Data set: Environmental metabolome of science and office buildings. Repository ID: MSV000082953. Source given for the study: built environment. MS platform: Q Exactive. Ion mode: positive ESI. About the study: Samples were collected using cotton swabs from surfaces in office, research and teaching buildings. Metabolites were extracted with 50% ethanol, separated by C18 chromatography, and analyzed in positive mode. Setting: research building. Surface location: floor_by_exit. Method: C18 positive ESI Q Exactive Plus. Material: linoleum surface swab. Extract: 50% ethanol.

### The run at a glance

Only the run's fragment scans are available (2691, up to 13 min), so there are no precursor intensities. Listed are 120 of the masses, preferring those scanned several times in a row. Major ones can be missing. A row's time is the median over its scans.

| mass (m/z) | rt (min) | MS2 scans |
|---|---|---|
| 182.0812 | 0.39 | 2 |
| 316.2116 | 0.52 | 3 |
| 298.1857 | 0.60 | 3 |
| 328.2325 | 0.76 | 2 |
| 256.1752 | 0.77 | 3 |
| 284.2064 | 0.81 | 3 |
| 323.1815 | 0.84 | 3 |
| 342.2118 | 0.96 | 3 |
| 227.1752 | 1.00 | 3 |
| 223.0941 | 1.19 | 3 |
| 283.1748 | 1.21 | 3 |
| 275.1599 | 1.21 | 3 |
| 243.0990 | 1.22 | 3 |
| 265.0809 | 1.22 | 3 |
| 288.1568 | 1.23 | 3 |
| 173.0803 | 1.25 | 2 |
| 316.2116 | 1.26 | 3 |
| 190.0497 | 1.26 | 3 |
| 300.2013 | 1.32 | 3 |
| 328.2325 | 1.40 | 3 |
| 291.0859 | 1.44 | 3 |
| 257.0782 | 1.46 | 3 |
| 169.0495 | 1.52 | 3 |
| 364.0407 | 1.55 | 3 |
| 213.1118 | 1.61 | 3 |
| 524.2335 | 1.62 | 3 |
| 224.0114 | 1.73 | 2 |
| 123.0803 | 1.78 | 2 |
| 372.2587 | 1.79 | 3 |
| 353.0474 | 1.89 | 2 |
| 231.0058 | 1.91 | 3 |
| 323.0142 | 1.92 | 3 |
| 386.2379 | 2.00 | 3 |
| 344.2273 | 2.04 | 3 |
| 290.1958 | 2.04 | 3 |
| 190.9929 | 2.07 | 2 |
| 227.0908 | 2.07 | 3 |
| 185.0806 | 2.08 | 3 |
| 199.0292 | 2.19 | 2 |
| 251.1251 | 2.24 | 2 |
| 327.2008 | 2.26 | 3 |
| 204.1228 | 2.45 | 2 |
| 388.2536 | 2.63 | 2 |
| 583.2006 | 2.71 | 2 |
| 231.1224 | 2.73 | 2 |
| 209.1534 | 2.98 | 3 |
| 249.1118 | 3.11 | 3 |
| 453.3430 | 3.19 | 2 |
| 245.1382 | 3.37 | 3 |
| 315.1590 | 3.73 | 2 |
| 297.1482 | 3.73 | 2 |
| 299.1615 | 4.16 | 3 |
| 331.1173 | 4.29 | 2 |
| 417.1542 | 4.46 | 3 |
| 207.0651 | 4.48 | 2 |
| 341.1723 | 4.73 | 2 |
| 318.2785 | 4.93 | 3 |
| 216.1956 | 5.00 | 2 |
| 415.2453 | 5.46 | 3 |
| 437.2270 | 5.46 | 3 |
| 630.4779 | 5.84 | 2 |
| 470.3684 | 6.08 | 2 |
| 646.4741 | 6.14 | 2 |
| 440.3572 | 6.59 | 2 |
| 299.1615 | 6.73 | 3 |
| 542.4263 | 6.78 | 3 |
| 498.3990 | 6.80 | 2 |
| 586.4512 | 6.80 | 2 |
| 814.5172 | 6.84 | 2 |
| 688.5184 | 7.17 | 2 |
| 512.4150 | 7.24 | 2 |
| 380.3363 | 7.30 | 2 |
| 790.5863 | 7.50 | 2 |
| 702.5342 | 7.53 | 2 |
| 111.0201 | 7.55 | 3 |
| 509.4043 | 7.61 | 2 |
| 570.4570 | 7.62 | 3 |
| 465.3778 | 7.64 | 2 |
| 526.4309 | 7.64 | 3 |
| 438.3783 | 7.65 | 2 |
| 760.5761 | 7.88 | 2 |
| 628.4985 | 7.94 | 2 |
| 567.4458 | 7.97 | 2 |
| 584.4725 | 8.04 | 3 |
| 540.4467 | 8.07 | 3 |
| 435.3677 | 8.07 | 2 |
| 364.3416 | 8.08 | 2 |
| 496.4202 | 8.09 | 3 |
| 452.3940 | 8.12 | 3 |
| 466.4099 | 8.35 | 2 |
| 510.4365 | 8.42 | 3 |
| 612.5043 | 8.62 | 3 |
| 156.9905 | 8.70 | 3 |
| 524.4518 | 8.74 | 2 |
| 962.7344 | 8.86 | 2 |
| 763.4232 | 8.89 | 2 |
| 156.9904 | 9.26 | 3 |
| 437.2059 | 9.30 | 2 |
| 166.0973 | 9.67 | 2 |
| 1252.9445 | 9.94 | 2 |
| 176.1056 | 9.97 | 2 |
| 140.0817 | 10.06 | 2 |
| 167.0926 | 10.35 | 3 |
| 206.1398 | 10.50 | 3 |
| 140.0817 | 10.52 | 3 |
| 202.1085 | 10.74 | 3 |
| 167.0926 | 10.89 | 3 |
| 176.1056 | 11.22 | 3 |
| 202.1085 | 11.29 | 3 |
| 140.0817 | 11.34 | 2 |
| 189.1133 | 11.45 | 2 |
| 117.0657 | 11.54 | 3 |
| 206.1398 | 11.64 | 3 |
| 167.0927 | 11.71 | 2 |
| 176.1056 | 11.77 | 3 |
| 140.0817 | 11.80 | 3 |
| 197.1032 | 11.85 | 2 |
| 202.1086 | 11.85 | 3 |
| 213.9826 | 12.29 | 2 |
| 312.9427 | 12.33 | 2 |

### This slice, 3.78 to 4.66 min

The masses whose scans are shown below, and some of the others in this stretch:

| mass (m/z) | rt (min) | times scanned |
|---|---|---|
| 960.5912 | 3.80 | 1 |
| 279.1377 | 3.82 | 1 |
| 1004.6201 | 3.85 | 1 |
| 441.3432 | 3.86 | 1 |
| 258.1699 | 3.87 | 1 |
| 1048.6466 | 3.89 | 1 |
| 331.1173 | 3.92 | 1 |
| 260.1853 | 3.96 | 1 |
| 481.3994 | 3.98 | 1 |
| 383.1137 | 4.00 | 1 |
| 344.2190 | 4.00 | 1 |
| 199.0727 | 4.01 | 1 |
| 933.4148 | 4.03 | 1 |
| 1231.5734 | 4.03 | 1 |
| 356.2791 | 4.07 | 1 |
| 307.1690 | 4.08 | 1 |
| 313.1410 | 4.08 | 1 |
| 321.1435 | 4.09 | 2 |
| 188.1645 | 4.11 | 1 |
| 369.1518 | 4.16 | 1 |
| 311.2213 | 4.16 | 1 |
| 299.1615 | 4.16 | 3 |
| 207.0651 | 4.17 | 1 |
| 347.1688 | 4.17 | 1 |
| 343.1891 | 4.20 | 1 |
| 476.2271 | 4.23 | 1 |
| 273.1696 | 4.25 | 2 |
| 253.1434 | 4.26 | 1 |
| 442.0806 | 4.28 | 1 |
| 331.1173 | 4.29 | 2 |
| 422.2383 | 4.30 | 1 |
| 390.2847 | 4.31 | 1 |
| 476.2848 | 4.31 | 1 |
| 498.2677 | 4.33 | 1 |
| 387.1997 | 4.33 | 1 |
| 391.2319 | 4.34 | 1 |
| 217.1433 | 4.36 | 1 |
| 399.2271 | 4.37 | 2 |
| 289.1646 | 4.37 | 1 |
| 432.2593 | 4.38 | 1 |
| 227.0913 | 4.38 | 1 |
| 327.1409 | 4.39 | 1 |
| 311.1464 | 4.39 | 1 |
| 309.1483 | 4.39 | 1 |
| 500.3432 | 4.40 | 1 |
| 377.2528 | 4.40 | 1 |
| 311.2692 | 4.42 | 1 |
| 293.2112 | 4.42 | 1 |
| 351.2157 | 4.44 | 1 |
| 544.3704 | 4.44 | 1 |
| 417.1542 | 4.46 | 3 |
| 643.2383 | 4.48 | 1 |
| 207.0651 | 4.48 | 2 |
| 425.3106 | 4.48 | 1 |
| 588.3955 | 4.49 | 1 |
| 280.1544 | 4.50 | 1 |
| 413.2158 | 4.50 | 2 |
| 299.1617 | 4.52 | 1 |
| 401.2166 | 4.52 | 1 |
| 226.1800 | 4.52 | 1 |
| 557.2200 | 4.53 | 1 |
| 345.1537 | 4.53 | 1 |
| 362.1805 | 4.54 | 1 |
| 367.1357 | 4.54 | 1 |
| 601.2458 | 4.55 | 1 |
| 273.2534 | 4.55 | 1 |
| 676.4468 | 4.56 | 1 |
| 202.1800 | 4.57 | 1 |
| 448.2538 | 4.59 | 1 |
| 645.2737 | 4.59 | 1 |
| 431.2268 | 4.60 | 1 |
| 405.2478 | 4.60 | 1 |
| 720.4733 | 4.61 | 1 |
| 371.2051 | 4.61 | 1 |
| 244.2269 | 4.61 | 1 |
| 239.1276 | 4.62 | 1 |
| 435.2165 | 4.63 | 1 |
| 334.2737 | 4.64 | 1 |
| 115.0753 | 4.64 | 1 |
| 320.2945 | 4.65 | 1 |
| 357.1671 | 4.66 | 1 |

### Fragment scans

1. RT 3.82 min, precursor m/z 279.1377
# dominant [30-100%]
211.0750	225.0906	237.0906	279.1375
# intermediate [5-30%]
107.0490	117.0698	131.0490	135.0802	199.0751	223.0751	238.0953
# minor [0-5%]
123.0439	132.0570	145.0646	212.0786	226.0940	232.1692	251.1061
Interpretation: Composition C19H19O2+; not identified further. (p = 0.99).
Peaks: 279.1375 C19H19O2+ (precursor) | 251.1061 C17H15O2+ loss of C2H4 | 237.0906 C16H13O2+ loss of C3H6 | 225.0906 C15H13O2+ loss of C4H6 | 223.0751 C15H11O2+ loss of C4H8 | 211.0750 C14H11O2+ loss of C5H8 | 199.0751 C13H11O2+ loss of C6H8 | 145.0646 C10H9O+ loss of C9H10O | 135.0802 C9H11O+ loss of C10H8O | 131.0490 C9H7O+ loss of C10H12O | 123.0439 C7H7O2+ loss of C12H12 | 117.0698 C9H9+ loss of C10H10O2 | 107.0490 C7H7O+ loss of C12H12O

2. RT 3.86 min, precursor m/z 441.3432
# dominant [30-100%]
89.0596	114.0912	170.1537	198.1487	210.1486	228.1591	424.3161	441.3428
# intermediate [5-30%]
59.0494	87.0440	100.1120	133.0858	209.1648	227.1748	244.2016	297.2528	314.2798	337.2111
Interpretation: Likely formula C23H44N4O4 ([M+H]+, ion C23H45N4O4+). (p = 0.95).
Peaks: 441.3428 C23H45N4O4+ (precursor) | 424.3161 C23H42N3O4+ loss of NH3 | 314.2798 C17H36N3O2+ loss of C6H9NO2 | 297.2528 C17H33N2O2+ loss of C6H12N2O2 | 244.2016 C12H26N3O2+ loss of C11H19NO2 | 228.1591 C12H22NO3+ | 227.1748 C12H23N2O2+ | 210.1486 C12H20NO2+ | 209.1648 C12H21N2O+ | 198.1487 C11H20NO2+ | 170.1537 C10H20NO+ | 114.0912 C6H12NO+ | 100.1120 C6H14N+ | 87.0440 C4H7O2+ | 59.0494 C3H7O+

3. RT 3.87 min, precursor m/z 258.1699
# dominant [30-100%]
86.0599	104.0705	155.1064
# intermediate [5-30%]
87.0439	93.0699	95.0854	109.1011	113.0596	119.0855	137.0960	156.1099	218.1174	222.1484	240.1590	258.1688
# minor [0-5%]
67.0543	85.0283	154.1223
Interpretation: Likely formula C13H23NO4 ([M+H]+, ion C13H24NO4+). (p = 0.88).
Peaks: 258.1688 C13H24NO4+ (precursor) | 240.1590 C13H22NO3+ loss of H2O | 222.1484 C13H20NO2+ loss of 2 H2O | 155.1064 C9H15O2+ loss of C4H9NO2 | 154.1223 C9H16NO+ loss of C4H8O3 | 137.0960 C9H13O+ loss of C4H11NO3 | 119.0855 C9H11+ | 113.0596 C6H9O2+ loss of C7H15NO2 | 109.1011 C8H13+ loss of C5H11NO4 | 104.0705 C4H10NO2+ loss of C9H14O2 | 95.0854 C7H11+ loss of C6H13NO4 | 93.0699 C7H9+ loss of C6H15NO4 | 87.0439 C4H7O2+ loss of C9H17NO2 | 86.0599 C4H8NO+ loss of C9H16O3 | 85.0283 C4H5O2+ loss of C9H19NO2 | 67.0543 C5H7+ loss of C8H17NO4

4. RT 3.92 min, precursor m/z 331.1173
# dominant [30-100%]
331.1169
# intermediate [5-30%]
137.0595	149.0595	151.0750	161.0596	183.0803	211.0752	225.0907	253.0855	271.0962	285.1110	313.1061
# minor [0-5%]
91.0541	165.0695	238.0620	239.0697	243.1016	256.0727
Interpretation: Composition C18H19O6+; not identified further. (p = 0.98).
Peaks: 331.1169 C18H19O6+ (precursor) | 313.1061 C18H17O5+ loss of H2O | 285.1110 C17H17O4+ loss of CH2O2 | 271.0962 C16H15O4+ loss of C2H4O2 | 256.0727 C15H12O4+• | 253.0855 C16H13O3+ loss of C2H6O3 | 243.1016 C15H15O3+ loss of C3H4O3 | 239.0697 C15H11O3+ loss of C3H8O3 | 238.0620 C15H10O3+• | 225.0907 C15H13O2+ loss of C3H6O4 | 211.0752 C14H11O2+ loss of C4H8O4 | 183.0803 C13H11O+ loss of C5H8O5 | 165.0695 C13H9+ loss of C5H10O6 | 161.0596 C10H9O2+ loss of C8H10O4 | 151.0750 C9H11O2+ loss of C9H8O4 | 149.0595 C9H9O2+ loss of C9H10O4 | 137.0595 C8H9O2+ loss of C10H10O4 | 91.0541 C7H7+

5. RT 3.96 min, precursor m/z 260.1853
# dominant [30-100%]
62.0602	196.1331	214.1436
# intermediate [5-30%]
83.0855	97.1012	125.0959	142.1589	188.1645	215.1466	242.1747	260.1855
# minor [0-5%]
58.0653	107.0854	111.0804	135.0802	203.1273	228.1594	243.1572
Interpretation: Composition C13H26NO4+; not identified further. (p = 1.00).
Peaks: 260.1855 C13H26NO4+ (precursor) | 242.1747 C13H24NO3+ loss of H2O | 228.1594 C12H22NO3+ loss of CH4O | 214.1436 C11H20NO3+ loss of C2H6O | 196.1331 C11H18NO2+ | 188.1645 C10H22NO2+ loss of C3H4O2 | 142.1589 C9H20N+ loss of C4H6O4 | 125.0959 C8H13O+ loss of C5H13NO3 | 107.0854 C8H11+ | 97.1012 C7H13+ loss of C6H13NO4 | 83.0855 C6H11+ loss of C7H15NO4 | 62.0602 C2H8NO+ loss of C11H18O3 | 58.0653 C3H8N+

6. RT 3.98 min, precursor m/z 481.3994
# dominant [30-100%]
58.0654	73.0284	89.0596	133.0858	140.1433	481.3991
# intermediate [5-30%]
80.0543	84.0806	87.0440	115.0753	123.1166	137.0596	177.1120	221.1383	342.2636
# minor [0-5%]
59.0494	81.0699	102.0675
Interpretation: Likely formula C28H52N2O4 ([M+H]+, ion C28H53N2O4+). (p = 0.98).
Peaks: 481.3991 C28H53N2O4+ (precursor) | 342.2636 C19H36NO4+ loss of C9H17N | 140.1433 C9H18N+ | 137.0596 C8H9O2+ | 123.1166 C9H15+ | 115.0753 C6H11O2+ | 87.0440 C4H7O2+ | 84.0806 C5H10N+ | 81.0699 C6H9+ | 73.0284 C3H5O2+ | 59.0494 C3H7O+ | 58.0654 C3H8N+
Possible structures for C28H52N2O4 [M+H]+ (probability): Bis(2,2,6,6-tetramethyl-4-piperidyl)sebacate, CC1(C)CC(OC(=O)CCCCCCCCC(=O)OC2CC(C)(C)NC(C)(C)C2)CC(C)(C)N1 0.13 | CC1(C)CC(OC(=O)C(CCCCCCCC(=O)O)C2CC(C)(C)NC(C)(C)C2)CC(C)(C)N1 0.03 | something else 0.84

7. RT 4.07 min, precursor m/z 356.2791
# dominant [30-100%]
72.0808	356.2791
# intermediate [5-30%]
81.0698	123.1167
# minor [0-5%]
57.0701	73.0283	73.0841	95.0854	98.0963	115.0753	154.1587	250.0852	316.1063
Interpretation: Likely formula C20H37NO4 ([M+H]+, ion C20H38NO4+). (p = 0.97).
Peaks: 356.2791 C20H38NO4+ (precursor) | 123.1167 C9H15+ | 98.0963 C6H12N+ | 81.0698 C6H9+ | 72.0808 C4H10N+
Possible structures for C20H37NO4 [M+H]+ (probability): CN1C(C)(C)CC(OC(=O)CCCCCCCCC(=O)O)CC1(C)C 0.48 | CN1CCC(OC(=O)CCCCCCCCC(=O)O)C(C)(C)C1(C)C 0.10 | CN1CC(C)(C)C(OC(=O)CCCCCCCCC(=O)O)CC1(C)C 0.04 | something else 0.38

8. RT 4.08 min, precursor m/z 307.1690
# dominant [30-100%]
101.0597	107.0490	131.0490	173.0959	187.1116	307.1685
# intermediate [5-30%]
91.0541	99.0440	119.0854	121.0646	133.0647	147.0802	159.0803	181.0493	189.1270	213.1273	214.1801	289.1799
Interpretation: Composition C21H23O2+; not identified further. (p = 0.98).
Peaks: 307.1685 C21H23O2+ (precursor) | 213.1273 C15H17O+ loss of C6H6O | 189.1270 C13H17O+ loss of C8H6O | 187.1116 C13H15O+ loss of C8H8O | 173.0959 C12H13O+ loss of C9H10O | 159.0803 C11H11O+ loss of C10H12O | 147.0802 C10H11O+ loss of C11H12O | 133.0647 C9H9O+ loss of C12H14O | 131.0490 C9H7O+ loss of C12H16O | 121.0646 C8H9O+ loss of C13H14O | 119.0854 C9H11+ loss of C12H12O2 | 107.0490 C7H7O+ | 101.0597 C5H9O2+ | 99.0440 C5H7O2+ | 91.0541 C7H7+

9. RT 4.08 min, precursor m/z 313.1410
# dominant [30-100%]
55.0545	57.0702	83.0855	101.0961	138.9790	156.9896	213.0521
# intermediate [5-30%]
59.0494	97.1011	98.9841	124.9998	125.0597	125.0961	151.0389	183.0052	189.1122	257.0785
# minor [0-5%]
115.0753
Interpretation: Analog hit: Bis(2-butoxyethyl) hydrogen phosphate | CCCCOCCOP(=O)(O)OCCOCCCC | [M+H]+ | delta +13.9793 | +O -H2. Formula C12H25O7P, [M+H]+. The scaffold is a hypothesis.
Peaks: 213.0521 C6H14O6P+ loss of C6H12O | 156.9896 C2H6O6P+ loss of C10H20O | 115.0753 C6H11O2+ loss of C6H15O5P | 101.0961 C6H13O+ | 98.9841 H4O4P+ | 83.0855 C6H11+ | 59.0494 C3H7O+ | 57.0702 C4H9+ | 55.0545 C4H7+

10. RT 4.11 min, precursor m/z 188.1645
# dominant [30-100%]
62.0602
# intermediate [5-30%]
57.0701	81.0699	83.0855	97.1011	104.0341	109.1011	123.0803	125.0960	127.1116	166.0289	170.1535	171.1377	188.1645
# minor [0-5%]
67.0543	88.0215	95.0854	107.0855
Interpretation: Likely formula C10H21NO2 ([M+H]+, ion C10H22NO2+). (p = 0.95).
Peaks: 188.1645 C10H22NO2+ (precursor) | 171.1377 C10H19O2+ loss of NH3 | 170.1535 C10H20NO+ loss of H2O | 127.1116 C8H15O+ loss of C2H7NO | 125.0960 C8H13O+ | 109.1011 C8H13+ | 97.1011 C7H13+ loss of C3H9NO2 | 95.0854 C7H11+ | 83.0855 C6H11+ loss of C4H11NO2 | 81.0699 C6H9+ | 67.0543 C5H7+ | 62.0602 C2H8NO+ loss of C8H14O | 57.0701 C4H9+ loss of C6H13NO2
Possible structures for C10H21NO2 [M+H]+ (probability): NAE 8:0, CCCCCCCC(=O)NCCO 0.49 | something else 0.51

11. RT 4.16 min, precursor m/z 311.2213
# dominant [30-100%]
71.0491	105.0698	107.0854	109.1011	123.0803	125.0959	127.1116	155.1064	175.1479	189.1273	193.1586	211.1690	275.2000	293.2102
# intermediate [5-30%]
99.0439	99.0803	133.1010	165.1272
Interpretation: Composition C18H31O4+; not identified further. (p = 1.00).
Peaks: 293.2102 C18H29O3+ loss of H2O | 275.2000 C18H27O2+ loss of 2 H2O | 211.1690 C13H23O2+ loss of C5H8O2 | 193.1586 C13H21O+ loss of C5H10O3 | 175.1479 C13H19+ loss of C5H12O4 | 165.1272 C11H17O+ loss of C7H14O3 | 155.1064 C9H15O2+ loss of C9H16O2 | 127.1116 C8H15O+ loss of C10H16O3 | 125.0959 C8H13O+ loss of C10H18O3 | 123.0803 C8H11O+ loss of C10H20O3 | 109.1011 C8H13+ | 107.0854 C8H11+ | 105.0698 C8H9+ | 99.0803 C6H11O+ | 99.0439 C5H7O2+ | 71.0491 C4H7O+

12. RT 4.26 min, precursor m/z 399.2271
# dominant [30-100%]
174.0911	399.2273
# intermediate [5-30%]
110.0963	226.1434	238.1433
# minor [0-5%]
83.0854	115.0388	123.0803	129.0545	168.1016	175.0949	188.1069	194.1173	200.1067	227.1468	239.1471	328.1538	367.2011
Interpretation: Level 2: Mitragynine | C23H30N2O4 | [M+H]+ | C1(C(=COC)C(=O)OC)CC2c3[nH]c4cccc(OC)c4c3CCN2CC1CC.
Peaks: 399.2273 C23H31N2O4+ (precursor) | 367.2011 C22H27N2O3+ loss of CH4O | 328.1538 C19H22NO4+ loss of C4H9N | 238.1433 C13H20NO3+ loss of C10H11NO | 226.1434 C12H20NO3+ loss of C11H11NO | 200.1067 C13H14NO+ loss of C10H17NO3 | 194.1173 C11H16NO2+ | 188.1069 C12H14NO+ | 174.0911 C11H12NO+ | 168.1016 C9H14NO2+ | 129.0545 C6H9O3+ | 110.0963 C7H12N+

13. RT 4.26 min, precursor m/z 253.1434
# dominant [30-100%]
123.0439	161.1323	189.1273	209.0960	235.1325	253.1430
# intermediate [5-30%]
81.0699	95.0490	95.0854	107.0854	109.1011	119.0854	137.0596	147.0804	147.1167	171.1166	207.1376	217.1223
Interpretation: Likely formula C14H20O4 ([M+H]+, ion C14H21O4+). (p = 0.80).
Peaks: 253.1430 C14H21O4+ (precursor) | 235.1325 C14H19O3+ loss of H2O | 217.1223 C14H17O2+ loss of 2 H2O | 207.1376 C13H19O2+ loss of CH2O2 | 189.1273 C13H17O+ loss of CH2O2 + H2O | 171.1166 C13H15+ | 161.1323 C12H17+ loss of C2H4O4 | 147.1167 C11H15+ loss of C3H6O4 | 147.0804 C10H11O+ loss of C4H10O3 | 137.0596 C8H9O2+ loss of C6H12O2 | 123.0439 C7H7O2+ loss of C7H14O2 | 119.0854 C9H11+ loss of C5H10O4 | 109.1011 C8H13+ loss of C6H8O4 | 107.0854 C8H11+ loss of C6H10O4 | 95.0854 C7H11+ loss of C7H10O4 | 95.0490 C6H7O+ loss of C8H14O3 | 81.0699 C6H9+ loss of C8H12O4

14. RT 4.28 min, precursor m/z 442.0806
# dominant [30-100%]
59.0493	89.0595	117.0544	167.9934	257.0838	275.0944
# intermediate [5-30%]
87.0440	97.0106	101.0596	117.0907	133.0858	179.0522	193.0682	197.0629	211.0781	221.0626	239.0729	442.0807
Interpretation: Fragments with one fitting formula: 117.0907 C6H13O2+, 117.0544 C5H9O3+, 101.0596 C5H9O2+, 89.0595 C4H9O2+, 87.0440 C4H7O2+, 59.0493 C3H7O+. Commonly read as 89.0595 (polyethylene glycol unit), though other structures fit.

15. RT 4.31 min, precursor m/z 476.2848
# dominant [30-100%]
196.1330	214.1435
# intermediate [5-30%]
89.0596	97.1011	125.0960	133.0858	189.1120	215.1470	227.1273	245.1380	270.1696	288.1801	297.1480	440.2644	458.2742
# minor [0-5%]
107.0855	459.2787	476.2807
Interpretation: Ion formula probably C23H42NO9+. (p = 0.79).
Peaks: 476.2807 C23H42NO9+ (precursor) | 458.2742 C23H40NO8+ loss of H2O | 440.2644 C23H38NO7+ loss of 2 H2O | 288.1801 C14H26NO5+ loss of C9H16O4 | 270.1696 C14H24NO4+ | 245.1380 C12H21O5+ | 227.1273 C12H19O4+ | 214.1435 C11H20NO3+ | 196.1330 C11H18NO2+ | 189.1120 C9H17O4+ | 125.0960 C8H13O+ | 107.0855 C8H11+ | 97.1011 C7H13+ | 89.0596 C4H9O2+

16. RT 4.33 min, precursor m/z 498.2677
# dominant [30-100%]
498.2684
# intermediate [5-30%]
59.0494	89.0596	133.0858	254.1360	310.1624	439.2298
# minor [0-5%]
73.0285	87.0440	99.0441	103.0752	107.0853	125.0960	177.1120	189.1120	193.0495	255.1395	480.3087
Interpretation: Likely formula C23H41NO9 ([M+Na]+, ion C23H41NNaO9+). Another ion of the same compound would help confirm this. (p = 0.71).
Peaks: 498.2684 C23H41NNaO9+ (precursor) | 439.2298 C21H36NaO8+ loss of C2H5NO | 310.1624 C14H25NNaO5+ loss of C9H16O4 | 254.1360 C11H21NNaO4+ | 193.0495 C10H9O4+ | 189.1120 C9H17O4+ | 177.1120 C8H17O4+ | 125.0960 C8H13O+ | 107.0853 C8H11+ | 103.0752 C5H11O2+ | 99.0441 C5H7O2+ | 89.0596 C4H9O2+ | 87.0440 C4H7O2+ | 73.0285 C3H5O2+ | 59.0494 C3H7O+

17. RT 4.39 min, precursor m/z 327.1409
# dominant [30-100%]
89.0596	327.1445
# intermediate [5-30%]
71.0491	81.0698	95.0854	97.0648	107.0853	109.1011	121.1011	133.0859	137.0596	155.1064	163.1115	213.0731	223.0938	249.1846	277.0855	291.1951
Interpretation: Fragments with one fitting formula: 163.1115 C11H15O+, 155.1064 C9H15O2+, 137.0596 C8H9O2+, 121.1011 C9H13+, 109.1011 C8H13+, 107.0853 C8H11+, 97.0648 C6H9O+, 95.0854 C7H11+, 89.0596 C4H9O2+, 81.0698 C6H9+, 71.0491 C4H7O+. Commonly read as 89.0596 (polyethylene glycol unit), though other structures fit.

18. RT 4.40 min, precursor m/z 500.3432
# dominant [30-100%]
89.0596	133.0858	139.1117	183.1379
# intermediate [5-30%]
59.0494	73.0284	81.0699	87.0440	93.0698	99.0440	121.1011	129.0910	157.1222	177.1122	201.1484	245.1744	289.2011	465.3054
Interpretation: Likely formula C23H46O10 ([M+NH4]+, ion C23H50NO10+). (p = 0.97).
Peaks: 465.3054 C23H45O9+ loss of H2O + NH3 | 245.1744 C13H25O4+ | 201.1484 C11H21O3+ | 183.1379 C11H19O2+ | 177.1122 C8H17O4+ | 157.1222 C9H17O2+ | 139.1117 C9H15O+ | 129.0910 C7H13O2+ | 121.1011 C9H13+ | 99.0440 C5H7O2+ | 93.0698 C7H9+ | 89.0596 C4H9O2+ | 87.0440 C4H7O2+ | 81.0699 C6H9+ | 73.0284 C3H5O2+ | 59.0494 C3H7O+

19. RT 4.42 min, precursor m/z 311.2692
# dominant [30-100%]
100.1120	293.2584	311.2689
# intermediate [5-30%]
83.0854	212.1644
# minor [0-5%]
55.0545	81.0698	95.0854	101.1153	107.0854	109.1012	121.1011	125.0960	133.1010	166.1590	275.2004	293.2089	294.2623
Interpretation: Composition C18H35N2O2+; not identified further. (p = 0.99).
Peaks: 311.2689 C18H35N2O2+ (precursor) | 293.2584 C18H33N2O+ loss of H2O | 212.1644 C12H22NO2+ loss of C6H13N | 166.1590 C11H20N+ loss of C7H15NO2 | 100.1120 C6H14N+ | 83.0854 C6H11+

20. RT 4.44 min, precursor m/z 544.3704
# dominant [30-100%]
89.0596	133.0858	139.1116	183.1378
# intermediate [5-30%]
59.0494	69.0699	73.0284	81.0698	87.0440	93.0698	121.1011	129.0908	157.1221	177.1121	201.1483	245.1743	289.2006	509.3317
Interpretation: Likely formula C25H50O11 ([M+NH4]+, ion C25H54NO11+). (p = 0.98).
Peaks: 509.3317 C25H49O10+ loss of H2O + NH3 | 289.2006 C15H29O5+ | 245.1743 C13H25O4+ | 201.1483 C11H21O3+ | 183.1378 C11H19O2+ | 177.1121 C8H17O4+ | 157.1221 C9H17O2+ | 139.1116 C9H15O+ | 129.0908 C7H13O2+ | 121.1011 C9H13+ | 93.0698 C7H9+ | 89.0596 C4H9O2+ | 87.0440 C4H7O2+ | 81.0698 C6H9+ | 73.0284 C3H5O2+ | 69.0699 C5H9+ | 59.0494 C3H7O+

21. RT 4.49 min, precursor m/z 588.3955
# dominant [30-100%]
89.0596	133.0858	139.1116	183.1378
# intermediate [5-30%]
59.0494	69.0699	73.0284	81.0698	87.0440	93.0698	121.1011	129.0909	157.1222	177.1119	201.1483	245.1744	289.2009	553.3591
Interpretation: Likely formula C27H54O12 ([M+NH4]+, ion C27H58NO12+). (p = 0.98).
Peaks: 553.3591 C27H53O11+ loss of H2O + NH3 | 289.2009 C15H29O5+ | 245.1744 C13H25O4+ | 201.1483 C11H21O3+ | 183.1378 C11H19O2+ | 177.1119 C8H17O4+ | 157.1222 C9H17O2+ | 139.1116 C9H15O+ | 129.0909 C7H13O2+ | 121.1011 C9H13+ | 93.0698 C7H9+ | 89.0596 C4H9O2+ | 87.0440 C4H7O2+ | 81.0698 C6H9+ | 73.0284 C3H5O2+ | 69.0699 C5H9+ | 59.0494 C3H7O+

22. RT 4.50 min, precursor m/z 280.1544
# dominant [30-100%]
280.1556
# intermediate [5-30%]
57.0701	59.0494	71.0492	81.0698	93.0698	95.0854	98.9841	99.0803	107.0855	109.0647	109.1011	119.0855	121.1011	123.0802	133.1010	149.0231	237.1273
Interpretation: Ion formula probably C15H22NO4+. (p = 0.80).
Peaks: 280.1556 C15H22NO4+ (precursor) | 149.0231 C8H5O3+ loss of C7H17NO | 123.0802 C8H11O+ loss of C7H11NO3 | 121.1011 C9H13+ loss of C6H9NO4 | 119.0855 C9H11+ loss of C6H11NO4 | 109.1011 C8H13+ loss of C7H9NO4 | 109.0647 C7H9O+ loss of C8H13NO3 | 107.0855 C8H11+ loss of C7H11NO4 | 99.0803 C6H11O+ loss of C9H11NO3 | 95.0854 C7H11+ loss of C8H11NO4 | 93.0698 C7H9+ loss of C8H13NO4 | 81.0698 C6H9+ loss of C9H13NO4 | 71.0492 C4H7O+ | 59.0494 C3H7O+ | 57.0701 C4H9+

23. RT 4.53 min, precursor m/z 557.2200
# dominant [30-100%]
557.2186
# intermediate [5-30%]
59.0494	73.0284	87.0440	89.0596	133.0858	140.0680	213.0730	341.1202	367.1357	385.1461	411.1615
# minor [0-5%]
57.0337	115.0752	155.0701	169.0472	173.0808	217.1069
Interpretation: Likely formula C24H38O13 ([M+Na]+, ion C24H38NaO13+). (p = 0.98).
Peaks: 557.2186 C24H38NaO13+ (precursor) | 411.1615 C18H28NaO9+ loss of C6H10O4 | 385.1461 C16H26NaO9+ loss of C8H12O4 | 367.1357 C16H24NaO8+ loss of C8H14O5 | 341.1202 C14H22NaO8+ | 217.1069 C10H17O5+ | 213.0730 C8H14NaO5+ | 173.0808 C8H13O4+ | 169.0472 C6H10NaO4+ | 155.0701 C8H11O3+ | 115.0752 C6H11O2+ | 89.0596 C4H9O2+ | 87.0440 C4H7O2+ | 73.0284 C3H5O2+ | 59.0494 C3H7O+ | 57.0337 C3H5O+

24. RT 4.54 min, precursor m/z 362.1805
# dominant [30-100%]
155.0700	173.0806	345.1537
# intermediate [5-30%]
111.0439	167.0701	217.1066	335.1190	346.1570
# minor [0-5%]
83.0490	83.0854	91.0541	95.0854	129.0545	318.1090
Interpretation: Tentatively 1,4,11,14-tetraoxacycloicosane-5,10,15,20-tetrone, O=C1CCCCC(=O)OCCOC(=O)CCCCC(=O)OCCO1 (C16H24O8, [M+NH4]+). (p = 0.52).
Peaks: 345.1537 C16H25O8+ loss of NH3 | 217.1066 C10H17O5+ loss of C6H11NO3 | 173.0806 C8H13O4+ loss of C8H15NO4 | 167.0701 C9H11O3+ loss of C7H17NO5 | 155.0700 C8H11O3+ | 111.0439 C6H7O2+
Possible structures for C16H24O8 [M+NH4]+ (probability): 1,4,11,14-tetraoxacycloicosane-5,10,15,20-tetrone, O=C1CCCCC(=O)OCCOC(=O)CCCCC(=O)OCCO1 0.52 | 1,6,11,16-tetraoxacycloicosane-2,5,12,15-tetrone, O=C1CCC(=O)OCCCCOC(=O)CCC(=O)OCCCCO1 0.03 | something else 0.45

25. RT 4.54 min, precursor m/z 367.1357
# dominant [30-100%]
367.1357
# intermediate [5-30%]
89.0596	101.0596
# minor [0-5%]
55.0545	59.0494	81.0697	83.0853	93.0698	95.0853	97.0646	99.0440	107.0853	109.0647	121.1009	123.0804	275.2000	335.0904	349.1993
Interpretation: Comes out with scan 24, and the two masses fit one molecule, C16H24O8, as [M+NH4]+ there and [M+Na]+ here. The ion is then C16H24NaO8+.
Peaks: 367.1357 C16H24NaO8+ (precursor) | 123.0804 C8H11O+ | 121.1009 C9H13+ | 109.0647 C7H9O+ | 107.0853 C8H11+ | 101.0596 C5H9O2+ | 99.0440 C5H7O2+ | 97.0646 C6H9O+ | 95.0853 C7H11+ | 93.0698 C7H9+ | 89.0596 C4H9O2+ | 83.0853 C6H11+ | 81.0697 C6H9+ | 59.0494 C3H7O+ | 55.0545 C4H7+

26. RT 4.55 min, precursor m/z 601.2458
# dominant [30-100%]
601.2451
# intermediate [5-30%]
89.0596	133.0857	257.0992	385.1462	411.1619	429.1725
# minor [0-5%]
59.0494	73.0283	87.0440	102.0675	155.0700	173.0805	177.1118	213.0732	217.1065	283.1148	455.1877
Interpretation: Likely formula C26H42O14 ([M+Na]+, ion C26H42NaO14+). (p = 0.92). Class: Carboxylic acids and derivatives.
Peaks: 601.2451 C26H42NaO14+ (precursor) | 455.1877 C20H32NaO10+ loss of C6H10O4 | 429.1725 C18H30NaO10+ loss of C8H12O4 | 411.1619 C18H28NaO9+ loss of C8H14O5 | 385.1462 C16H26NaO9+ | 283.1148 C12H20NaO6+ | 257.0992 C10H18NaO6+ | 217.1065 C10H17O5+ | 213.0732 C8H14NaO5+ | 177.1118 C8H17O4+ | 173.0805 C8H13O4+ | 155.0700 C8H11O3+ | 89.0596 C4H9O2+ | 87.0440 C4H7O2+ | 73.0283 C3H5O2+ | 59.0494 C3H7O+
Possible structures for C26H42O14 [M+Na]+ (probability): O=C(O)CCCCC(=O)OCCOCCOC(=O)CCCCC(=O)OCCOCCOC(=O)CCCCC(=O)O (in silico) 0.09 | O=C(CCCCC(=O)OCCOC(=O)CCCCC(=O)OCCOC(=O)CCCCC(=O)OCCO)OCCO (in silico) 0.03 | something else 0.88

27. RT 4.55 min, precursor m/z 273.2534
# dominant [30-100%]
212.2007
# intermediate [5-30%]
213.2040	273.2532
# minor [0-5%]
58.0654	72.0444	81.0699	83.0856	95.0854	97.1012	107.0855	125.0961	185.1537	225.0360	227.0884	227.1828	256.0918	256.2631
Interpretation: Composition C15H33N2O2+; not identified further. (p = 0.99).
Peaks: 273.2532 C15H33N2O2+ (precursor) | 212.2007 C13H26NO+ loss of C2H7NO

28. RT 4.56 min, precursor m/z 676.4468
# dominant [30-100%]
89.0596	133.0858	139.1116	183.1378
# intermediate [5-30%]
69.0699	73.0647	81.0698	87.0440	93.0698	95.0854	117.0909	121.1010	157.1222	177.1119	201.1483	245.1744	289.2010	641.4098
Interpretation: Likely formula C31H62O14 ([M+NH4]+, ion C31H66NO14+). (p = 0.94).
Peaks: 641.4098 C31H61O13+ loss of H2O + NH3 | 289.2010 C15H29O5+ | 245.1744 C13H25O4+ | 201.1483 C11H21O3+ | 183.1378 C11H19O2+ | 177.1119 C8H17O4+ | 157.1222 C9H17O2+ | 139.1116 C9H15O+ | 121.1010 C9H13+ | 117.0909 C6H13O2+ | 95.0854 C7H11+ | 93.0698 C7H9+ | 89.0596 C4H9O2+ | 87.0440 C4H7O2+ | 81.0698 C6H9+ | 73.0647 C4H9O+ | 69.0699 C5H9+

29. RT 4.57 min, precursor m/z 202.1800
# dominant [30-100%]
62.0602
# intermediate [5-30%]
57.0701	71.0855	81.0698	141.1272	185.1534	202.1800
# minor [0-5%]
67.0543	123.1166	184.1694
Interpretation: Composition C11H24NO2+; not identified further. (p = 1.00).
Peaks: 202.1800 C11H24NO2+ (precursor) | 185.1534 C11H21O2+ loss of NH3 | 184.1694 C11H22NO+ loss of H2O | 141.1272 C9H17O+ loss of C2H7NO | 81.0698 C6H9+ | 71.0855 C5H11+ loss of C6H13NO2 | 62.0602 C2H8NO+ loss of C9H16O | 57.0701 C4H9+ loss of C7H15NO2

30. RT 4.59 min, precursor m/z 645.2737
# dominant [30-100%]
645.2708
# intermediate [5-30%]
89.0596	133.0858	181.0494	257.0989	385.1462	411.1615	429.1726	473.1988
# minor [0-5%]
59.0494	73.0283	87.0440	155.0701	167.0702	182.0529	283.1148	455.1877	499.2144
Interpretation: Neutral losses: C6H10O4 to 499.2144. Fragments with one fitting formula: 167.0702 C9H11O3+, 155.0701 C8H11O3+, 89.0596 C4H9O2+, 87.0440 C4H7O2+, 73.0283 C3H5O2+, 59.0494 C3H7O+. Commonly read as 89.0596 (polyethylene glycol unit), though other structures fit.

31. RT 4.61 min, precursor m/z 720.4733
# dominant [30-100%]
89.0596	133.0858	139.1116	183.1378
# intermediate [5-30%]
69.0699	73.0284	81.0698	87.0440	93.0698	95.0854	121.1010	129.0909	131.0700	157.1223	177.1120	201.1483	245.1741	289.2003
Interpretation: Likely formula C33H66O15 ([M+NH4]+, ion C33H70NO15+). (p = 0.93).
Peaks: 289.2003 C15H29O5+ | 245.1741 C13H25O4+ | 201.1483 C11H21O3+ | 183.1378 C11H19O2+ | 177.1120 C8H17O4+ | 157.1223 C9H17O2+ | 139.1116 C9H15O+ | 131.0700 C6H11O3+ | 129.0909 C7H13O2+ | 121.1010 C9H13+ | 95.0854 C7H11+ | 93.0698 C7H9+ | 89.0596 C4H9O2+ | 87.0440 C4H7O2+ | 81.0698 C6H9+ | 73.0284 C3H5O2+ | 69.0699 C5H9+

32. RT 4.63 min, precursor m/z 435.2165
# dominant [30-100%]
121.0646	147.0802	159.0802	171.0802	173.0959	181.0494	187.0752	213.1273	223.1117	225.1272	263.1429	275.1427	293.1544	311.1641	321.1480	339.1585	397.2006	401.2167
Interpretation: [M+H]+ of C24H31FO6. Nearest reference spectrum Triamcinolone acetonide, CC1(C)OC2CC3C4CCC5=CC(=O)C=CC5(C)C4(F)C(O)CC3(C)C2(C(=O)CO)O1; the fit is partial, so an isomer is as likely. The isomer CC1(C)OC2CC3C4CC=C5CC(=O)C=CC5(C)C4(F)C(O)CC3(C)C2(C(=O)CO)O1 fits about as well.
Peaks: 339.1585 C21H23O4+ | 321.1480 C21H21O3+ | 293.1544 C17H22FO3+ loss of C7H10O3 | 263.1429 C16H20FO2+ loss of C8H12O4 | 225.1272 C16H17O+ | 187.0752 C12H11O2+ | 173.0959 C12H13O+ | 171.0802 C12H11O+ | 159.0802 C11H11O+ | 147.0802 C10H11O+ | 121.0646 C8H9O+

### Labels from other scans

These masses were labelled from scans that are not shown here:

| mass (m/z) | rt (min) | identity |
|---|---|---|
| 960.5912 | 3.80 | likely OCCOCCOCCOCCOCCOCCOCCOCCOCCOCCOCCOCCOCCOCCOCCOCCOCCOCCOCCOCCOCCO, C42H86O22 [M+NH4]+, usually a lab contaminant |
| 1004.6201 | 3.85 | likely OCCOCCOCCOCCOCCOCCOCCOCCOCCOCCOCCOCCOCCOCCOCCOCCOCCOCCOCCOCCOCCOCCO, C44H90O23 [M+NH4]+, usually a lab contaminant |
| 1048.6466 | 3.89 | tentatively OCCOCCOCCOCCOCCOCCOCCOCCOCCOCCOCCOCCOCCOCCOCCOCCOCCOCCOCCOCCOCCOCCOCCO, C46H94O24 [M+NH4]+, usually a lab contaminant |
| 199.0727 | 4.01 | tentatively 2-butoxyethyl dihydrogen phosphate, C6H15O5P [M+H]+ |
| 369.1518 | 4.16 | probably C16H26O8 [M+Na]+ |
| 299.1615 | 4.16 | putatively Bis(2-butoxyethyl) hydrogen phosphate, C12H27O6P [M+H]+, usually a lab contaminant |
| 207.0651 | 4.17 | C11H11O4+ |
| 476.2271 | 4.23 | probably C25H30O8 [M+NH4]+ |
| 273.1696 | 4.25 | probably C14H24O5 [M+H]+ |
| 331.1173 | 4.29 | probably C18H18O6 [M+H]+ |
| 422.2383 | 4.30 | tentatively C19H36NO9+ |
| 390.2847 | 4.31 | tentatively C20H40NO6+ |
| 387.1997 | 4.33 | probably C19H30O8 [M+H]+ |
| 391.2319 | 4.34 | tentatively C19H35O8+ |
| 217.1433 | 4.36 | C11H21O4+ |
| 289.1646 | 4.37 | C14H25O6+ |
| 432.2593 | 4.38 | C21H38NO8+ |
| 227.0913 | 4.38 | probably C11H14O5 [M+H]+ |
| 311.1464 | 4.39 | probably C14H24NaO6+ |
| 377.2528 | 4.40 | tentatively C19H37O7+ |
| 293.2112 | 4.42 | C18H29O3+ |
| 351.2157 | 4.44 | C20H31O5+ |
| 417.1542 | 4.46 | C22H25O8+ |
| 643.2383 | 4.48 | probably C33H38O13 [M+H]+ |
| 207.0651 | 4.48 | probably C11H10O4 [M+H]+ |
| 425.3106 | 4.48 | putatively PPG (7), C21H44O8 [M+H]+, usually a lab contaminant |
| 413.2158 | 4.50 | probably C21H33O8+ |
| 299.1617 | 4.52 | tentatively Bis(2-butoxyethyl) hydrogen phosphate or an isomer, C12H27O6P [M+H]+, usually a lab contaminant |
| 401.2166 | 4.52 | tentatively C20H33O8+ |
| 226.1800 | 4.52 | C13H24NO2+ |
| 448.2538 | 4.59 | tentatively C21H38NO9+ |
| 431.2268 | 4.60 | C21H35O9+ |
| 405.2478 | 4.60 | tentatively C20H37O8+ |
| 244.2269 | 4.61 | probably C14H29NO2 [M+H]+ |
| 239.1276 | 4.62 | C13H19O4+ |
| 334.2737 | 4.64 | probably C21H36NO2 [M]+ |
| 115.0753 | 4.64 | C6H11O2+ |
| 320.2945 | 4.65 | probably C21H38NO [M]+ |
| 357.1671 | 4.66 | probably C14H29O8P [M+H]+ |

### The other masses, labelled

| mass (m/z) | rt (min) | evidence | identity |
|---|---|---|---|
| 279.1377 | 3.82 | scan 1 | C19H19O2+ |
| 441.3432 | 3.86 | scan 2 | probably C23H44N4O4 [M+H]+ |
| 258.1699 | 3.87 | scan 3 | probably C13H23NO4 [M+H]+ |
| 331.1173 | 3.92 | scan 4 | C18H19O6+ |
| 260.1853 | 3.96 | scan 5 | C13H26NO4+ |
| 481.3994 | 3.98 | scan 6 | probably C28H52N2O4 [M+H]+ |
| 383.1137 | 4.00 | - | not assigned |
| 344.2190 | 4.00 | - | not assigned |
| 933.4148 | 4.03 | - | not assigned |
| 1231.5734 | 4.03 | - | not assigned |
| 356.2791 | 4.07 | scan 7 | probably C20H37NO4 [M+H]+ |
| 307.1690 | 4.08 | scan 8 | C21H23O2+ |
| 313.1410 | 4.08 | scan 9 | probably C12H25O7P [M+H]+ |
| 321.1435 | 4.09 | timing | probably [M+Na]+ of the molecule that gives 299.1615 (putatively Bis(2-butoxyethyl) hydrogen phosphate), usually a lab contaminant |
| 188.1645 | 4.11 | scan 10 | probably C10H21NO2 [M+H]+ |
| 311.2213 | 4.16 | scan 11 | C18H31O4+ |
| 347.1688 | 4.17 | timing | probably [M+H]+ of the molecule that gives 369.1518 (C16H26O8) |
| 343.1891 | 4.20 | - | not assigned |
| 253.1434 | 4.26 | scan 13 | probably C14H20O4 [M+H]+ |
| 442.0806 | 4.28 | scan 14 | not assigned |
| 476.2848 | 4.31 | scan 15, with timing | probably [M+H]+ of the molecule that gives 498.2677 (C23H41NO9) |
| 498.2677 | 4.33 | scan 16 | probably C23H41NO9 [M+Na]+ |
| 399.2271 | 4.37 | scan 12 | putatively Mitragynine, C23H30N2O4 [M+H]+ |
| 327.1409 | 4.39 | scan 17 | not assigned |
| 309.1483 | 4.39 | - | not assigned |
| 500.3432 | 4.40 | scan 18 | probably C23H46O10 [M+NH4]+ |
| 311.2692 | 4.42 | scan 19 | C18H35N2O2+ |
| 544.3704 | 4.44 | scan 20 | probably C25H50O11 [M+NH4]+ |
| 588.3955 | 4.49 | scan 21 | probably C27H54O12 [M+NH4]+ |
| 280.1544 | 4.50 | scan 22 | tentatively C15H22NO4+ |
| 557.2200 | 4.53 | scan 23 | probably C24H38O13 [M+Na]+ |
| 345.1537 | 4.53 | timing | probably [M+H]+ of the molecule that gives 362.1805 (C16H24O8), usually a lab contaminant |
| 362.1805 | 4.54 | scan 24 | tentatively 1,4,11,14-tetraoxacycloicosane-5,10,15,20-tetrone, C16H24O8 [M+NH4]+, usually a lab contaminant |
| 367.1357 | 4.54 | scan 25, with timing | probably [M+Na]+ of the molecule that gives 362.1805 (C16H24O8), usually a lab contaminant |
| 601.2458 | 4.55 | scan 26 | probably C26H42O14 [M+Na]+ |
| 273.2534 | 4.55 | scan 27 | C15H33N2O2+ |
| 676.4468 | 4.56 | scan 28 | probably C31H62O14 [M+NH4]+ |
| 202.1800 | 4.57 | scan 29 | C11H24NO2+ |
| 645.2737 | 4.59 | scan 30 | not assigned |
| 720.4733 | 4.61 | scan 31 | probably C33H66O15 [M+NH4]+ |
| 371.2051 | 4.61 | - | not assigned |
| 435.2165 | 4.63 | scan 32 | tentatively Triamcinolone acetonide or an isomer, C24H31FO6 [M+H]+ |

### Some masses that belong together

- At 4.16 min, 2 masses probably come from one molecule, C16H26O8: 369.1518 [M+Na]+ and 347.1688 [M+H]+.
- At 4.16 min, 2 masses probably come from one molecule, putatively Bis(2-butoxyethyl) hydrogen phosphate (C12H27O6P), usually a lab contaminant: 299.1615 [M+H]+ and 321.1435 [M+Na]+.
- At 4.33 min, 2 masses probably come from one molecule, C23H41NO9: 498.2677 [M+Na]+ and 476.2848 [M+H]+.
- At 4.54 min, 3 masses probably come from one molecule, tentatively 1,4,11,14-tetraoxacycloicosane-5,10,15,20-tetrone (C16H24O8), usually a lab contaminant: 362.1805 [M+NH4]+, 345.1537 [M+H]+ and 367.1357 [M+Na]+.